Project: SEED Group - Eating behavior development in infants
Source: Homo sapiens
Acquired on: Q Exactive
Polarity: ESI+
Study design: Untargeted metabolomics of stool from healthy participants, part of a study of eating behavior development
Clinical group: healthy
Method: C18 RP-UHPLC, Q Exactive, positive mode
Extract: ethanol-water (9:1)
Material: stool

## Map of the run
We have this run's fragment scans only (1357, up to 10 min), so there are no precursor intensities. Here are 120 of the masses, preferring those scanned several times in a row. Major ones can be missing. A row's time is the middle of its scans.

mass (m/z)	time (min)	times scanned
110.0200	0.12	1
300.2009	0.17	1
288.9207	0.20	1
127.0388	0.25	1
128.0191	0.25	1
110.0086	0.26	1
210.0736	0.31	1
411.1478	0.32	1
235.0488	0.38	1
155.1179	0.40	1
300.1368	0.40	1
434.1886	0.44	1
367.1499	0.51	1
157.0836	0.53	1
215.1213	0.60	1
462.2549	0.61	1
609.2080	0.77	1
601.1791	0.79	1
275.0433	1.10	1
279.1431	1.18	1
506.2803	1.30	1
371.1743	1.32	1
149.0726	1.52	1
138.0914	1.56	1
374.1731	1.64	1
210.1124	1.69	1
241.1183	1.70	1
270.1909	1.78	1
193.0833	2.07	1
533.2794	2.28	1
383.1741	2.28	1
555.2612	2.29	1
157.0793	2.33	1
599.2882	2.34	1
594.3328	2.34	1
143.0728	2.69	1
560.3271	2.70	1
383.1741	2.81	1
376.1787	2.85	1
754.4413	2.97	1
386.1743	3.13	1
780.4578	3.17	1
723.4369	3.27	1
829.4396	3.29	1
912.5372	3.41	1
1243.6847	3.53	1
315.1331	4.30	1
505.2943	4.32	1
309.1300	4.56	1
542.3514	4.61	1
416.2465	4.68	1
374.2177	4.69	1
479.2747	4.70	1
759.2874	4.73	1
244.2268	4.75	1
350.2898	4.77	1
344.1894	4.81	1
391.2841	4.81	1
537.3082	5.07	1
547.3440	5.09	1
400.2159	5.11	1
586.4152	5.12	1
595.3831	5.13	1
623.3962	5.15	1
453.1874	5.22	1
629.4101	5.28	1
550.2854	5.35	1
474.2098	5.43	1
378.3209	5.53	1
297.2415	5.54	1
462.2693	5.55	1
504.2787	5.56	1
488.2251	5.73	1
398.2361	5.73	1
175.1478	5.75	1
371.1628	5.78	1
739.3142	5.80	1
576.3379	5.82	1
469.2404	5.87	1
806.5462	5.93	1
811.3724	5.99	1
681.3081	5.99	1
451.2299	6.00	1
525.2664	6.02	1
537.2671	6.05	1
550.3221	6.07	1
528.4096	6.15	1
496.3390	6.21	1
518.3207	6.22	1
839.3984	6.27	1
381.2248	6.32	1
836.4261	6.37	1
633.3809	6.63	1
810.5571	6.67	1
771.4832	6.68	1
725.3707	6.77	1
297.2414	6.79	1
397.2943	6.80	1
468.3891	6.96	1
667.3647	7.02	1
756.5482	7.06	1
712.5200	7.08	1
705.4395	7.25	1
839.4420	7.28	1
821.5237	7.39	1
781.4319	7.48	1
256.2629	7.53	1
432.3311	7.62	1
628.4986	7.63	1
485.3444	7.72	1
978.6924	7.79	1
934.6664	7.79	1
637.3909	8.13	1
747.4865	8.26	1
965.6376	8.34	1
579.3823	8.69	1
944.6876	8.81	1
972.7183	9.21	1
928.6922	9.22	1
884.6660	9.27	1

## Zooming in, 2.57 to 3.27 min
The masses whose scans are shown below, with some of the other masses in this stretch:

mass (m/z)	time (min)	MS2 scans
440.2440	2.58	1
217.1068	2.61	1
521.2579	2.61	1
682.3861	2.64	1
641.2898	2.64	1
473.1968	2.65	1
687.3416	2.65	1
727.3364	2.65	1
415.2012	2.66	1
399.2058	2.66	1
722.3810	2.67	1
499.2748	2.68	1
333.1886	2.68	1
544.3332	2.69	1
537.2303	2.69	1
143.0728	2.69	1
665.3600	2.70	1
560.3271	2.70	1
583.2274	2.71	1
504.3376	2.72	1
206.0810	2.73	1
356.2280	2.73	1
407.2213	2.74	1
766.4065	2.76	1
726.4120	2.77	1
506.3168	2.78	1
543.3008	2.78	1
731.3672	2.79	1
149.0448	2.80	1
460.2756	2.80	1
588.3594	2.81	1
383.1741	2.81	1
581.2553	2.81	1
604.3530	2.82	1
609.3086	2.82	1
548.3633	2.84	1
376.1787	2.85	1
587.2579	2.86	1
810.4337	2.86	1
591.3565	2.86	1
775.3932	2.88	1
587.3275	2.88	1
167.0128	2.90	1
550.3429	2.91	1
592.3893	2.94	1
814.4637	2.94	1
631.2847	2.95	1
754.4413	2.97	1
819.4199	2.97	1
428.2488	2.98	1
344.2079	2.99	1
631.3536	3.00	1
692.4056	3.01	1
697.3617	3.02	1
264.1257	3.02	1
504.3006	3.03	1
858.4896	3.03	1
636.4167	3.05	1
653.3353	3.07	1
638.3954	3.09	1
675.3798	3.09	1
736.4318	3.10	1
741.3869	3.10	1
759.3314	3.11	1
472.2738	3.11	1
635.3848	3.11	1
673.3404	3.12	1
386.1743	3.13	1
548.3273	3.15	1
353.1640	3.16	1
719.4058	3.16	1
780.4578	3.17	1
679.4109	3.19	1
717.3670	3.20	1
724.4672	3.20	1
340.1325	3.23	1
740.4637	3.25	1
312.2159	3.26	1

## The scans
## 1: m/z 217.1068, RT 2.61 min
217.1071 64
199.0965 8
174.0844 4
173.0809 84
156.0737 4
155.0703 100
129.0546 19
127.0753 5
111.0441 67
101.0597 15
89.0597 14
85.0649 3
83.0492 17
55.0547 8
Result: [M+H]+ of C10H16O5; best candidate, uncertain: Lactone G (AA-DEG), O=C1CCCCC(=O)OCCOCCO1.
Peak formulas, by exact mass: m/z 55.0547 C4H7+; m/z 83.0492 C5H7O+; m/z 89.0597 C4H9O2+; m/z 101.0597 C5H9O2+; m/z 111.0441 C6H7O2+; m/z 127.0753 C7H11O2+; m/z 129.0546 C6H9O3+; m/z 155.0703 C8H11O3+; m/z 173.0809 C8H13O4+; m/z 199.0965 C10H15O4+; m/z 217.1071 C10H17O5+ (precursor)
Structure candidates for C10H16O5 [M+H]+, most likely first: 0.63 Lactone G (AA-DEG), O=C1CCCCC(=O)OCCOCCO1; 0.37 other

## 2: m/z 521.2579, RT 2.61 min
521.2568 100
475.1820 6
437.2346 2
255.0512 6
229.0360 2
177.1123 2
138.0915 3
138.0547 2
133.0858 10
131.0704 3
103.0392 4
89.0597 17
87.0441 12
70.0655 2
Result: Low-mass fragments fit 138.0915 C8H12NO+, 131.0704 C6H11O3+, 103.0392 C4H7O3+, 89.0597 C4H9O2+, 87.0441 C4H7O2+, 70.0655 C4H8N+. No confident formula. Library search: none.

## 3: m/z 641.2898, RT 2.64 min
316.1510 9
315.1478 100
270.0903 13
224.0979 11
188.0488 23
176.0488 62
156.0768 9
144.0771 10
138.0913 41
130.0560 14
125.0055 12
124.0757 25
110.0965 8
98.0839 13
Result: Low-mass fragments fit 138.0913 C8H12NO+, 124.0757 C7H10NO+, 110.0965 C7H12N+. No confident formula. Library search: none.

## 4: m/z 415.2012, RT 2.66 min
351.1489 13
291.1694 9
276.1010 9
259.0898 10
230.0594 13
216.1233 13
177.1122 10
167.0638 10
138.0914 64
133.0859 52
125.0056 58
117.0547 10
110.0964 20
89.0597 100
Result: Low-mass fragments fit 138.0914 C8H12NO+, 117.0547 C5H9O3+, 110.0964 C7H12N+, 89.0597 C4H9O2+. Formula candidates: C18H31N4O5S+ 0.08. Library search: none.

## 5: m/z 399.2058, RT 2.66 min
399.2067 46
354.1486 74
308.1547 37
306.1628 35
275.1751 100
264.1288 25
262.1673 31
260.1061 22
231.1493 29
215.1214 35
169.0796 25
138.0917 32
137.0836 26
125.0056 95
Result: Losses from the precursor: C2H7N to 354.1486. Low-mass fragments fit 138.0917 C8H12NO+. Formula candidates: C18H31N4O4S+ 0.12. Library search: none.

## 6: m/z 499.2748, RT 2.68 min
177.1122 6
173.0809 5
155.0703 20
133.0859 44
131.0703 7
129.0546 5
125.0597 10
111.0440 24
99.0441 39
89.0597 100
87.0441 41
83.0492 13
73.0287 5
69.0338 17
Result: Composition C22H43O12+; not identified further.
Peak formulas, by exact mass: m/z 69.0338 C4H5O+; m/z 73.0287 C3H5O2+; m/z 83.0492 C5H7O+; m/z 87.0441 C4H7O2+; m/z 89.0597 C4H9O2+; m/z 99.0441 C5H7O2+; m/z 111.0440 C6H7O2+; m/z 125.0597 C7H9O2+; m/z 129.0546 C6H9O3+; m/z 131.0703 C6H11O3+; m/z 155.0703 C8H11O3+; m/z 173.0809 C8H13O4+; m/z 177.1122 C8H17O4+

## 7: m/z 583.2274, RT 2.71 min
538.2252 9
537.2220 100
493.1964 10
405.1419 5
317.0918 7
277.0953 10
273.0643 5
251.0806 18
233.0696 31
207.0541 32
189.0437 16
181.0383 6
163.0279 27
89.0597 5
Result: Tentative composition C30H35N2O10+.
Peak formulas, by exact mass: m/z 89.0597 C4H9O2+; m/z 207.0541 C13H7N2O+; m/z 233.0696 C15H9N2O+; m/z 251.0806 C15H11N2O2+; m/z 273.0643 C17H9N2O2+; m/z 277.0953 C14H15NO5+•; m/z 317.0918 C19H13N2O3+; m/z 493.1964 C27H29N2O7+; m/z 537.2220 C29H33N2O8+

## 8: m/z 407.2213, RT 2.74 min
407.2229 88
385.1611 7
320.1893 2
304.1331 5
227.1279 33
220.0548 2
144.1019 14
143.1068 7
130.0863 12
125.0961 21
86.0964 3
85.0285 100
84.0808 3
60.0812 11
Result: Likely formula C18H34N2O6S ([M+H]+, ion C18H35N2O6S+).
Peak formulas, by exact mass: m/z 60.0812 C3H10N+; m/z 85.0285 C4H5O2+; m/z 125.0961 C8H13O+; m/z 130.0863 C6H12NO2+; m/z 143.1068 C8H15O2+; m/z 144.1019 C7H14NO2+; m/z 227.1279 C12H19O4+; m/z 407.2229 C18H35N2O6S+ (precursor)
Structure candidates for C18H34N2O6S [M+H]+, most likely first: 0.19 CCCCCC(CC(=O)OC(CC(=O)[O-])C[N+](C)(C)C)SCC(N)C(=O)O (in silico); 0.81 other

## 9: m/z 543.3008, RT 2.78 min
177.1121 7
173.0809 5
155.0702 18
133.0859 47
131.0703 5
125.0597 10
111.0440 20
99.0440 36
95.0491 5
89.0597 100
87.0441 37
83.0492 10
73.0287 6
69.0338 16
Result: Composition C24H47O13+; not identified further.
Peak formulas, by exact mass: m/z 69.0338 C4H5O+; m/z 73.0287 C3H5O2+; m/z 83.0492 C5H7O+; m/z 87.0441 C4H7O2+; m/z 89.0597 C4H9O2+; m/z 95.0491 C6H7O+; m/z 99.0440 C5H7O2+; m/z 111.0440 C6H7O2+; m/z 125.0597 C7H9O2+; m/z 131.0703 C6H11O3+; m/z 155.0702 C8H11O3+; m/z 173.0809 C8H13O4+; m/z 177.1121 C8H17O4+

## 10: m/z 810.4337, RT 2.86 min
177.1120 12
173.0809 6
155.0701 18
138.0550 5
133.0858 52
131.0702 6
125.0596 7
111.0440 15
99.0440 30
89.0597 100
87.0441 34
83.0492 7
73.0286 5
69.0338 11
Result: Low-mass fragments fit 89.0597 C4H9O2+, 87.0441 C4H7O2+, 83.0492 C5H7O+, 69.0338 C4H5O+. No confident formula. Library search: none.

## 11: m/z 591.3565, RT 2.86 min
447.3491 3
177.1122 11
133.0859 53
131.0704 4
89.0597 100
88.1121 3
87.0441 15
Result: [M+H]+ of HO-PEG13-OH (C26H54O14); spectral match. C(COCCOCCOCCOCCOCCOCCOCCOCCO)OCCOCCOCCOCCO.
Peak formulas, by exact mass: m/z 87.0441 C4H7O2+; m/z 89.0597 C4H9O2+ (*CCOCCO); m/z 131.0704 C6H11O3+; m/z 177.1122 C8H17O4+ (*CCOCCOCCOCCO)

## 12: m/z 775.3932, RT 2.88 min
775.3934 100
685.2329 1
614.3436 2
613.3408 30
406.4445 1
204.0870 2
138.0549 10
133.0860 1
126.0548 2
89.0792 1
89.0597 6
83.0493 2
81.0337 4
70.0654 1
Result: Losses from the precursor: C6H10O5 to 613.3408. Low-mass fragments fit 138.0549 C7H8NO2+, 89.0597 C4H9O2+, 83.0493 C5H7O+, 81.0337 C5H5O+. No confident formula. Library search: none.

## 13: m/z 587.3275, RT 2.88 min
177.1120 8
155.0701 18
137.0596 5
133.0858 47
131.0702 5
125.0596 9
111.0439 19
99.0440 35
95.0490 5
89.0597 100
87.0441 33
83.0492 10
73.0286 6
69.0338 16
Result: Likely formula C26H50O14 ([M+H]+, ion C26H51O14+).
Peak formulas, by exact mass: m/z 69.0338 C4H5O+; m/z 73.0286 C3H5O2+; m/z 83.0492 C5H7O+; m/z 87.0441 C4H7O2+; m/z 89.0597 C4H9O2+; m/z 95.0490 C6H7O+; m/z 99.0440 C5H7O2+; m/z 111.0439 C6H7O2+; m/z 125.0596 C7H9O2+; m/z 131.0702 C6H11O3+; m/z 137.0596 C8H9O2+; m/z 155.0701 C8H11O3+; m/z 177.1120 C8H17O4+
Structure candidates for C26H50O14 [M+H]+, most likely first: 0.09 OCCOCCOCCOCCOCCOC1COC2C(OCCOCCOCCOCCOCCO)COC12 (in silico); 0.04 O=C(CCCCC(=O)OCCOCCOCCOCCOCCO)OCCOCCOCCOCCOCCO (in silico); 0.87 other

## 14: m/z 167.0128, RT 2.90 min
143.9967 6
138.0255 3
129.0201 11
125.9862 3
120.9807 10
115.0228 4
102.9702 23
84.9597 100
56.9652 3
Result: Likely inorganic or metal-containing ion.

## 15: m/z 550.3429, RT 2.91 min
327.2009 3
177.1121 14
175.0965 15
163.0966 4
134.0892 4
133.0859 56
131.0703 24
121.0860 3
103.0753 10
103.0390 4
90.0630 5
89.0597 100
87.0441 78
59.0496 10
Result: Likely formula C23H48O13 ([M+NH4]+, ion C23H52NO13+).
Peak formulas, by exact mass: m/z 59.0496 C3H7O+; m/z 87.0441 C4H7O2+; m/z 89.0597 C4H9O2+; m/z 103.0753 C5H11O2+; m/z 131.0703 C6H11O3+; m/z 175.0965 C8H15O4+; m/z 177.1121 C8H17O4+

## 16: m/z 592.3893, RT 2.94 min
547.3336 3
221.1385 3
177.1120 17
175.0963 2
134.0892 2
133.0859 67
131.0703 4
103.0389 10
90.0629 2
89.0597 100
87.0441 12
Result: Likely formula C26H54O13 ([M+NH4]+, ion C26H58NO13+).
Peak formulas, by exact mass: m/z 87.0441 C4H7O2+; m/z 89.0597 C4H9O2+; m/z 103.0389 C4H7O3+; m/z 131.0703 C6H11O3+; m/z 177.1120 C8H17O4+
Structure candidates for C26H54O13 [M+NH4]+, most likely first: 0.43 CCOCCOCCOCCOCCOCCOCCOCCOCCOCCOCCOCCOCCO; 0.05 OCCOCCOCCOCCOCCOCCCCOCCOCCOCCOCCOCCOCCO; 0.52 other

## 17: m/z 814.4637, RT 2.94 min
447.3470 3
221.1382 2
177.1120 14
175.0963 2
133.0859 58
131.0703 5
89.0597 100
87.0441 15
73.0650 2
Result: Likely formula C34H68O20 ([M+NH4]+, ion C34H72NO20+).
Peak formulas, by exact mass: m/z 87.0441 C4H7O2+; m/z 89.0597 C4H9O2+; m/z 131.0703 C6H11O3+; m/z 177.1120 C8H17O4+
Structure candidates for C34H68O20 [M+NH4]+, most likely first: 0.15 OCCOCCOCCOCCOCCOCCOCCOCCOCCOCCOCCOCCOCCOCCOC1OC(CO)C(O)C(O)C1O (in silico); 0.85 other

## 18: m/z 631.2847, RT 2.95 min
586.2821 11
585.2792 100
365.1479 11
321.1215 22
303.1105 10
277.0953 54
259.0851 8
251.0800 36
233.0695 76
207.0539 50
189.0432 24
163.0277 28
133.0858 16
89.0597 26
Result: Losses from the precursor: CH2O2 to 585.2792. Low-mass fragments fit 89.0597 C4H9O2+. No confident formula. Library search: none.

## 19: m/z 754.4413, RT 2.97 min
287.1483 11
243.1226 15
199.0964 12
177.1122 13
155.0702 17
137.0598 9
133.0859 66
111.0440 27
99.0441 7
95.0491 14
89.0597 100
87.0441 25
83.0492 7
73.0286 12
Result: Low-mass fragments fit 155.0702 C8H11O3+, 111.0440 C6H7O2+, 99.0441 C5H7O2+, 89.0597 C4H9O2+, 87.0441 C4H7O2+, 83.0492 C5H7O+, 73.0286 C3H5O2+. Formula candidates: C32H68NO18+ 0.15. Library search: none.

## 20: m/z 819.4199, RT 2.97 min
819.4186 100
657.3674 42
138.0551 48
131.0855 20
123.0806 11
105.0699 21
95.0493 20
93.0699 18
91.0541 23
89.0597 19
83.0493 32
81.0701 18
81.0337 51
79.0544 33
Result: Elutes with scan 17, and together they fit one molecule, C34H68O20, as [M+NH4]+ there and [M+Na]+ here. That would make the ion C34H68NaO20+.
Peak formulas, by exact mass: m/z 79.0544 C6H7+; m/z 81.0337 C5H5O+; m/z 81.0701 C6H9+; m/z 83.0493 C5H7O+; m/z 89.0597 C4H9O2+; m/z 91.0541 C7H7+; m/z 93.0699 C7H9+; m/z 95.0493 C6H7O+; m/z 105.0699 C8H9+; m/z 123.0806 C8H11O+; m/z 131.0855 C10H11+; m/z 657.3674 C28H58NaO15+; m/z 819.4186 C34H68NaO20+ (precursor)

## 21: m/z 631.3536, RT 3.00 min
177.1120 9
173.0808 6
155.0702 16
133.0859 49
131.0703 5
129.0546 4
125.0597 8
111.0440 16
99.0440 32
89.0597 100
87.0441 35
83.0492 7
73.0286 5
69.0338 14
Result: Composition C28H55O15+; not identified further.
Peak formulas, by exact mass: m/z 69.0338 C4H5O+; m/z 73.0286 C3H5O2+; m/z 83.0492 C5H7O+; m/z 87.0441 C4H7O2+; m/z 89.0597 C4H9O2+; m/z 99.0440 C5H7O2+; m/z 111.0440 C6H7O2+; m/z 125.0597 C7H9O2+; m/z 131.0703 C6H11O3+; m/z 155.0702 C8H11O3+; m/z 173.0808 C8H13O4+; m/z 177.1120 C8H17O4+

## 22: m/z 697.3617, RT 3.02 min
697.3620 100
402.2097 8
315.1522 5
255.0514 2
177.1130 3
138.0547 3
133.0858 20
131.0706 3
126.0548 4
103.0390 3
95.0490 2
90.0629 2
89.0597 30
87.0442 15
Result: Tentative composition C32H57O16+. A better scan would help confirm this.
Peak formulas, by exact mass: m/z 87.0442 C4H7O2+; m/z 89.0597 C4H9O2+; m/z 95.0490 C6H7O+; m/z 103.0390 C4H7O3+; m/z 131.0706 C6H11O3+; m/z 177.1130 C8H17O4+; m/z 697.3620 C32H57O16+ (precursor)

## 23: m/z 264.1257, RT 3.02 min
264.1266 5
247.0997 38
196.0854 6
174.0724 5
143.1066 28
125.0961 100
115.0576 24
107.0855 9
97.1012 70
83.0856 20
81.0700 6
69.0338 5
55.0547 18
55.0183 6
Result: Composition C11H22NO4S+; not identified further.
Peak formulas, by exact mass: m/z 55.0183 C3H3O+; m/z 55.0547 C4H7+; m/z 69.0338 C4H5O+; m/z 81.0700 C6H9+; m/z 83.0856 C6H11+; m/z 97.1012 C7H13+; m/z 107.0855 C8H11+; m/z 115.0576 C6H11S+; m/z 125.0961 C8H13O+; m/z 143.1066 C8H15O2+; m/z 247.0997 C11H19O4S+; m/z 264.1266 C11H22NO4S+ (precursor)

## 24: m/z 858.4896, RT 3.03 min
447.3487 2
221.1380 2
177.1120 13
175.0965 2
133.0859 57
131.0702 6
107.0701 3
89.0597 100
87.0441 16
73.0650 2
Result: Low-mass fragments fit 131.0702 C6H11O3+, 89.0597 C4H9O2+, 87.0441 C4H7O2+. No confident formula. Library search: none.

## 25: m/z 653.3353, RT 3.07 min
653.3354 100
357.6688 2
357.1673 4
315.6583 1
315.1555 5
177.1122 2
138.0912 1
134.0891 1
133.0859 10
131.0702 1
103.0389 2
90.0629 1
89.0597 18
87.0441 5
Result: Low-mass fragments fit 103.0389 C4H7O3+, 89.0597 C4H9O2+, 87.0441 C4H7O2+. No confident formula. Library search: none.

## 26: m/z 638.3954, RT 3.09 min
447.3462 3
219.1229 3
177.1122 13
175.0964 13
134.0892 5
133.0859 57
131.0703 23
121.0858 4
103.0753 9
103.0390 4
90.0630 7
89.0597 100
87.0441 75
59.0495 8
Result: Likely formula C27H56O15 ([M+NH4]+, ion C27H60NO15+).
Peak formulas, by exact mass: m/z 59.0495 C3H7O+; m/z 87.0441 C4H7O2+; m/z 89.0597 C4H9O2+; m/z 103.0390 C4H7O3+; m/z 103.0753 C5H11O2+; m/z 131.0703 C6H11O3+; m/z 175.0964 C8H15O4+; m/z 177.1122 C8H17O4+

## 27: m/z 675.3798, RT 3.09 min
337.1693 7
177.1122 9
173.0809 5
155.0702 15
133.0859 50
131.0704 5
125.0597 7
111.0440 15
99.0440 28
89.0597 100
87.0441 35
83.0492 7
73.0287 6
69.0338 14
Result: Tentative composition C30H59O16+.
Peak formulas, by exact mass: m/z 69.0338 C4H5O+; m/z 73.0287 C3H5O2+; m/z 83.0492 C5H7O+; m/z 87.0441 C4H7O2+; m/z 89.0597 C4H9O2+; m/z 99.0440 C5H7O2+; m/z 111.0440 C6H7O2+; m/z 125.0597 C7H9O2+; m/z 131.0704 C6H11O3+; m/z 155.0702 C8H11O3+; m/z 173.0809 C8H13O4+; m/z 177.1122 C8H17O4+

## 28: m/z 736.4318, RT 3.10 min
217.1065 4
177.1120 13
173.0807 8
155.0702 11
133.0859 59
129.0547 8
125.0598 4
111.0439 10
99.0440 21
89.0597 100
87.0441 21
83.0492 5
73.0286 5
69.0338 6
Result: Likely formula C32H62O17 ([M+NH4]+, ion C32H66NO17+).
Peak formulas, by exact mass: m/z 69.0338 C4H5O+; m/z 73.0286 C3H5O2+; m/z 83.0492 C5H7O+; m/z 87.0441 C4H7O2+; m/z 89.0597 C4H9O2+; m/z 99.0440 C5H7O2+; m/z 111.0439 C6H7O2+; m/z 125.0598 C7H9O2+; m/z 129.0547 C6H9O3+; m/z 155.0702 C8H11O3+; m/z 173.0807 C8H13O4+; m/z 177.1120 C8H17O4+; m/z 217.1065 C10H17O5+
Structure candidates for C32H62O17 [M+NH4]+, most likely first: 0.12 OCCOCCOCCOCCOCCOCCOCCOC1COC2C(OCCOCCOCCOCCOCCOCCO)COC12 (in silico); 0.88 other

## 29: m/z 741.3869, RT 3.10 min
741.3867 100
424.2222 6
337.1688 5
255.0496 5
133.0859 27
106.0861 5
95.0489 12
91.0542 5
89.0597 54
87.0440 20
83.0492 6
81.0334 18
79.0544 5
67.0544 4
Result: Comes out with scan 28, and together they fit one molecule, C32H62O17, as [M+NH4]+ there and [M+Na]+ here. So this ion is probably C32H62NaO17+.
Peak formulas, by exact mass: m/z 67.0544 C5H7+; m/z 79.0544 C6H7+; m/z 81.0334 C5H5O+; m/z 83.0492 C5H7O+; m/z 87.0440 C4H7O2+; m/z 89.0597 C4H9O2+; m/z 91.0542 C7H7+; m/z 95.0489 C6H7O+; m/z 255.0496 C11H11O7+; m/z 741.3867 C32H62NaO17+ (precursor)

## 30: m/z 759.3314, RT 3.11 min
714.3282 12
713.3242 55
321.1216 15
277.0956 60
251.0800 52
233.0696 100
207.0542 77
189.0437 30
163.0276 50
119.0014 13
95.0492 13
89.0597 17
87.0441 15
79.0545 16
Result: Losses from the precursor: CH2O2 to 713.3242. Low-mass fragments fit 95.0492 C6H7O+, 89.0597 C4H9O2+, 87.0441 C4H7O2+, 79.0545 C6H7+. No confident formula. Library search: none.

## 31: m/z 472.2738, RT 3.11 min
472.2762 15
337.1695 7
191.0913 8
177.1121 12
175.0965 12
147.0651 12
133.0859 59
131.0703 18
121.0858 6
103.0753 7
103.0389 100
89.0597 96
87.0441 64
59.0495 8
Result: Likely formula C20H38O11 ([M+NH4]+, ion C20H42NO11+).
Peak formulas, by exact mass: m/z 59.0495 C3H7O+; m/z 87.0441 C4H7O2+; m/z 89.0597 C4H9O2+; m/z 103.0389 C4H7O3+; m/z 103.0753 C5H11O2+; m/z 121.0858 C5H13O3+; m/z 131.0703 C6H11O3+; m/z 147.0651 C6H11O4+; m/z 175.0965 C8H15O4+; m/z 177.1121 C8H17O4+; m/z 191.0913 C8H15O5+; m/z 472.2762 C20H42NO11+ (precursor)
Structure candidates for C20H38O11 [M+NH4]+, most likely first: 0.15 O=C1COCCOCCOCCOCCOCCOCCOCCOCCOCCO1 (in silico); 0.03 C=COCCOCCOCCOCCOCCOCCOCCOCCOCC(=O)O; 0.82 other

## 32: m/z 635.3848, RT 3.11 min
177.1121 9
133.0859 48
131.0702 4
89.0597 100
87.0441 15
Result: [M+H]+ of C28H58O15, probably HO-PEG14-OH, OCCOCCOCCOCCOCCOCCOCCOCCOCCOCCOCCOCCOCCOCCO.
Peak formulas, by exact mass: m/z 87.0441 C4H7O2+; m/z 89.0597 C4H9O2+ (*CCOCCO); m/z 177.1121 C8H17O4+ (*CCOCCOCCOCCO)
Structure candidates for C28H58O15 [M+H]+, most likely first: 0.83 HO-PEG14-OH, OCCOCCOCCOCCOCCOCCOCCOCCOCCOCCOCCOCCOCCOCCO; 0.17 other

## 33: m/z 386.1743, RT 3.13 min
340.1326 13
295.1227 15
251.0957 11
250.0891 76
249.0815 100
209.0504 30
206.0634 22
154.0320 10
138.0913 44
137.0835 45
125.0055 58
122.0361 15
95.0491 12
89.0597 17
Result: Losses from the precursor: C2H6O to 340.1326. Low-mass fragments fit 138.0913 C8H12NO+, 89.0597 C4H9O2+. Formula candidates: C17H28N3O5S+ 0.18. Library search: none.

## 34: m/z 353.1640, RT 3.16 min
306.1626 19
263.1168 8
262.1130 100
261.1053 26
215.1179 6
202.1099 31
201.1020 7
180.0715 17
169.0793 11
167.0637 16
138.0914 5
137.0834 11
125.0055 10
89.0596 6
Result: Low-mass fragments fit 138.0914 C8H12NO+, 89.0596 C4H9O2+. Formula candidates: C16H25N4O3S+ 0.10. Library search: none.

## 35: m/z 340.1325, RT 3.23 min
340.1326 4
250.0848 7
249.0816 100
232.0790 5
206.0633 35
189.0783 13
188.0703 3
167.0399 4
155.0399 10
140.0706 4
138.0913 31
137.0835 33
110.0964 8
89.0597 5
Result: Low-mass fragments fit 138.0913 C8H12NO+, 110.0964 C7H12N+, 89.0597 C4H9O2+. Formula candidates: C15H22N3O4S+ 0.35. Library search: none.

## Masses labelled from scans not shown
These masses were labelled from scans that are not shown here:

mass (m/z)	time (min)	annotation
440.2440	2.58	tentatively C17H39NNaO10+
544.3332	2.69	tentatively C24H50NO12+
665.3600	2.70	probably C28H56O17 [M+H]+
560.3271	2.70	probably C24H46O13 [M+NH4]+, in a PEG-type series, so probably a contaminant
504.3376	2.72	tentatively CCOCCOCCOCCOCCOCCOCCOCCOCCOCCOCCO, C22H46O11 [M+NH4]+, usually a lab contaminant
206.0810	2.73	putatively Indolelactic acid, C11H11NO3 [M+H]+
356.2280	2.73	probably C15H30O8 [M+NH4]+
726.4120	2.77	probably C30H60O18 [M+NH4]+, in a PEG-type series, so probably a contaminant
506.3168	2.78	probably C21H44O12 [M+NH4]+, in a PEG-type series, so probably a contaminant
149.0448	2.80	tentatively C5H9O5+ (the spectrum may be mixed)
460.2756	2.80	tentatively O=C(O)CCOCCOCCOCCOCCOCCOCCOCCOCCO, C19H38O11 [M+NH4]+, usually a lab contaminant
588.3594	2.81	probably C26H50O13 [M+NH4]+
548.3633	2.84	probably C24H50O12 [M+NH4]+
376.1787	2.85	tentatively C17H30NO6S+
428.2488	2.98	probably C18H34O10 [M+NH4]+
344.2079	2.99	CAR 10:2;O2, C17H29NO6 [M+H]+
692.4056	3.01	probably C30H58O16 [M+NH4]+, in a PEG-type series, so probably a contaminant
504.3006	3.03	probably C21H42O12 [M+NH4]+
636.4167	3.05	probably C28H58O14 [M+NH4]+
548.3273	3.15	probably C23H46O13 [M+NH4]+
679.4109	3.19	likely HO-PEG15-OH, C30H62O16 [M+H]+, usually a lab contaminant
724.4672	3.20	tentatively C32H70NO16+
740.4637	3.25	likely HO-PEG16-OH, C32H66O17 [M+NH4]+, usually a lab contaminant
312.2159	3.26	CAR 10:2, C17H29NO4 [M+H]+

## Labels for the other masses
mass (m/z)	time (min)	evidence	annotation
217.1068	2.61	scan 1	tentatively Lactone G (AA-DEG), C10H16O5 [M+H]+, usually a lab contaminant
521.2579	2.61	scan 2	unknown
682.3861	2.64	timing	probably [M+NH4]+ of the molecule that gives 665.3600 (C28H56O17)
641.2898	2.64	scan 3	unknown
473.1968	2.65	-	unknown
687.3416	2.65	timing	probably [M+Na]+ of the molecule that gives 665.3600 (C28H56O17)
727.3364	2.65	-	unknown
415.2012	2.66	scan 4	unknown
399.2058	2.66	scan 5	unknown
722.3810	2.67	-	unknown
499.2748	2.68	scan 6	C22H43O12+, in a PEG-type series, so probably a contaminant
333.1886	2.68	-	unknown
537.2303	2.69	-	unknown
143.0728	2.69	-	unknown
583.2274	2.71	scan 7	tentatively C30H35N2O10+
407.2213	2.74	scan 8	probably C18H34N2O6S [M+H]+
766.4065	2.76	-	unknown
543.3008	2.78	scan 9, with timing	probably [M+H]+ of the molecule that gives 560.3271 (C24H46O13), in a PEG-type series, so probably a contaminant
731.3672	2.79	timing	probably [M+Na]+ of the molecule that gives 726.4120 (C30H60O18), in a PEG-type series, so probably a contaminant
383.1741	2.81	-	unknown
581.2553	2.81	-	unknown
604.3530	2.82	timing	probably [M+NH4]+ of the molecule that gives 587.3275 (C26H50O14), in a PEG-type series, so probably a contaminant
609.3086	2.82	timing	probably [M+Na]+ of the molecule that gives 587.3275 (C26H50O14), in a PEG-type series, so probably a contaminant
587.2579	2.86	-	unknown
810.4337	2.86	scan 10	unknown
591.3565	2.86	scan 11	putatively HO-PEG13-OH, C26H54O14 [M+H]+, usually a lab contaminant
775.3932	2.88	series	probably a PEG-type polymer or detergent, in a series with steps of C2H4O
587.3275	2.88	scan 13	probably C26H50O14 [M+H]+, in a PEG-type series, so probably a contaminant
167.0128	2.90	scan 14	probably an inorganic or metal-containing ion
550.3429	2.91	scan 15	probably C23H48O13 [M+NH4]+, in a PEG-type series, so probably a contaminant
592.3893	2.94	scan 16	probably C26H54O13 [M+NH4]+
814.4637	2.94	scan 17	probably C34H68O20 [M+NH4]+, in a PEG-type series, so probably a contaminant
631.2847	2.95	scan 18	unknown
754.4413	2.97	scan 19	unknown
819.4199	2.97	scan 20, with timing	probably [M+Na]+ of the molecule that gives 814.4637 (C34H68O20), in a PEG-type series, so probably a contaminant
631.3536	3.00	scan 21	C28H55O15+, in a PEG-type series, so probably a contaminant
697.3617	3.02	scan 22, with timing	tentatively C32H57O16+, though it may just be [M+Na]+ of the molecule that gives 692.4056 (C30H58O16)
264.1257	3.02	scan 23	C11H22NO4S+
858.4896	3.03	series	probably a PEG-type polymer or detergent, in a series with steps of C2H4O
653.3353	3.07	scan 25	unknown
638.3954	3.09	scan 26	probably C27H56O15 [M+NH4]+
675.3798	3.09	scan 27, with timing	probably [M+H]+ of the molecule that gives 692.4056 (C30H58O16), in a PEG-type series, so probably a contaminant
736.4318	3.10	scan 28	probably C32H62O17 [M+NH4]+, in a PEG-type series, so probably a contaminant
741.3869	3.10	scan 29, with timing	probably [M+Na]+ of the molecule that gives 736.4318 (C32H62O17), in a PEG-type series, so probably a contaminant
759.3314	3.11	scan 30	unknown
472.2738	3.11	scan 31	probably C20H38O11 [M+NH4]+
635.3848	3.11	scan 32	likely HO-PEG14-OH, C28H58O15 [M+H]+, usually a lab contaminant
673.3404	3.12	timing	probably [M+K]+ of the molecule that gives 635.3848 (likely HO-PEG14-OH), usually a lab contaminant
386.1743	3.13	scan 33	unknown
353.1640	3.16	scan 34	unknown
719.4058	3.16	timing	probably [M+H]+ of the molecule that gives 736.4318 (C32H62O17), in a PEG-type series, so probably a contaminant
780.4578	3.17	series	probably a PEG-type polymer or detergent, in a series with steps of C2H4O
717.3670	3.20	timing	probably [M+K]+ of the molecule that gives 679.4109 (likely HO-PEG15-OH), usually a lab contaminant
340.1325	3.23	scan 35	unknown

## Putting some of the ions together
- At 2.70 min, 3 masses probably come from one molecule, C28H56O17: 665.3600 [M+H]+, 687.3416 [M+Na]+ and 682.3861 [M+NH4]+.
- At 2.70 min, 2 masses probably come from one molecule, C24H46O13, in a PEG-type series, so probably a contaminant: 560.3271 [M+NH4]+ and 543.3008 [M+H]+.
- At 2.77 min, 2 masses probably come from one molecule, C30H60O18, in a PEG-type series, so probably a contaminant: 726.4120 [M+NH4]+ and 731.3672 [M+Na]+.
- At 2.88 min, 3 masses probably come from one molecule, C26H50O14, in a PEG-type series, so probably a contaminant: 587.3275 [M+H]+, 609.3086 [M+Na]+ and 604.3530 [M+NH4]+.
- At 2.94 min, 2 masses probably come from one molecule, C34H68O20, in a PEG-type series, so probably a contaminant: 814.4637 [M+NH4]+ and 819.4199 [M+Na]+.
- At 3.01 min, 2 masses probably come from one molecule, C30H58O16, in a PEG-type series, so probably a contaminant: 692.4056 [M+NH4]+ and 675.3798 [M+H]+.
- At 3.10 min, 3 masses probably come from one molecule, C32H62O17, in a PEG-type series, so probably a contaminant: 736.4318 [M+NH4]+, 719.4058 [M+H]+ and 741.3869 [M+Na]+.
- At 3.11 min, 2 masses probably come from one molecule, likely HO-PEG14-OH (C28H58O15), usually a lab contaminant: 635.3848 [M+H]+ and 673.3404 [M+K]+.
- At 3.19 min, 2 masses probably come from one molecule, likely HO-PEG15-OH (C30H62O16), usually a lab contaminant: 679.4109 [M+H]+ and 717.3670 [M+K]+.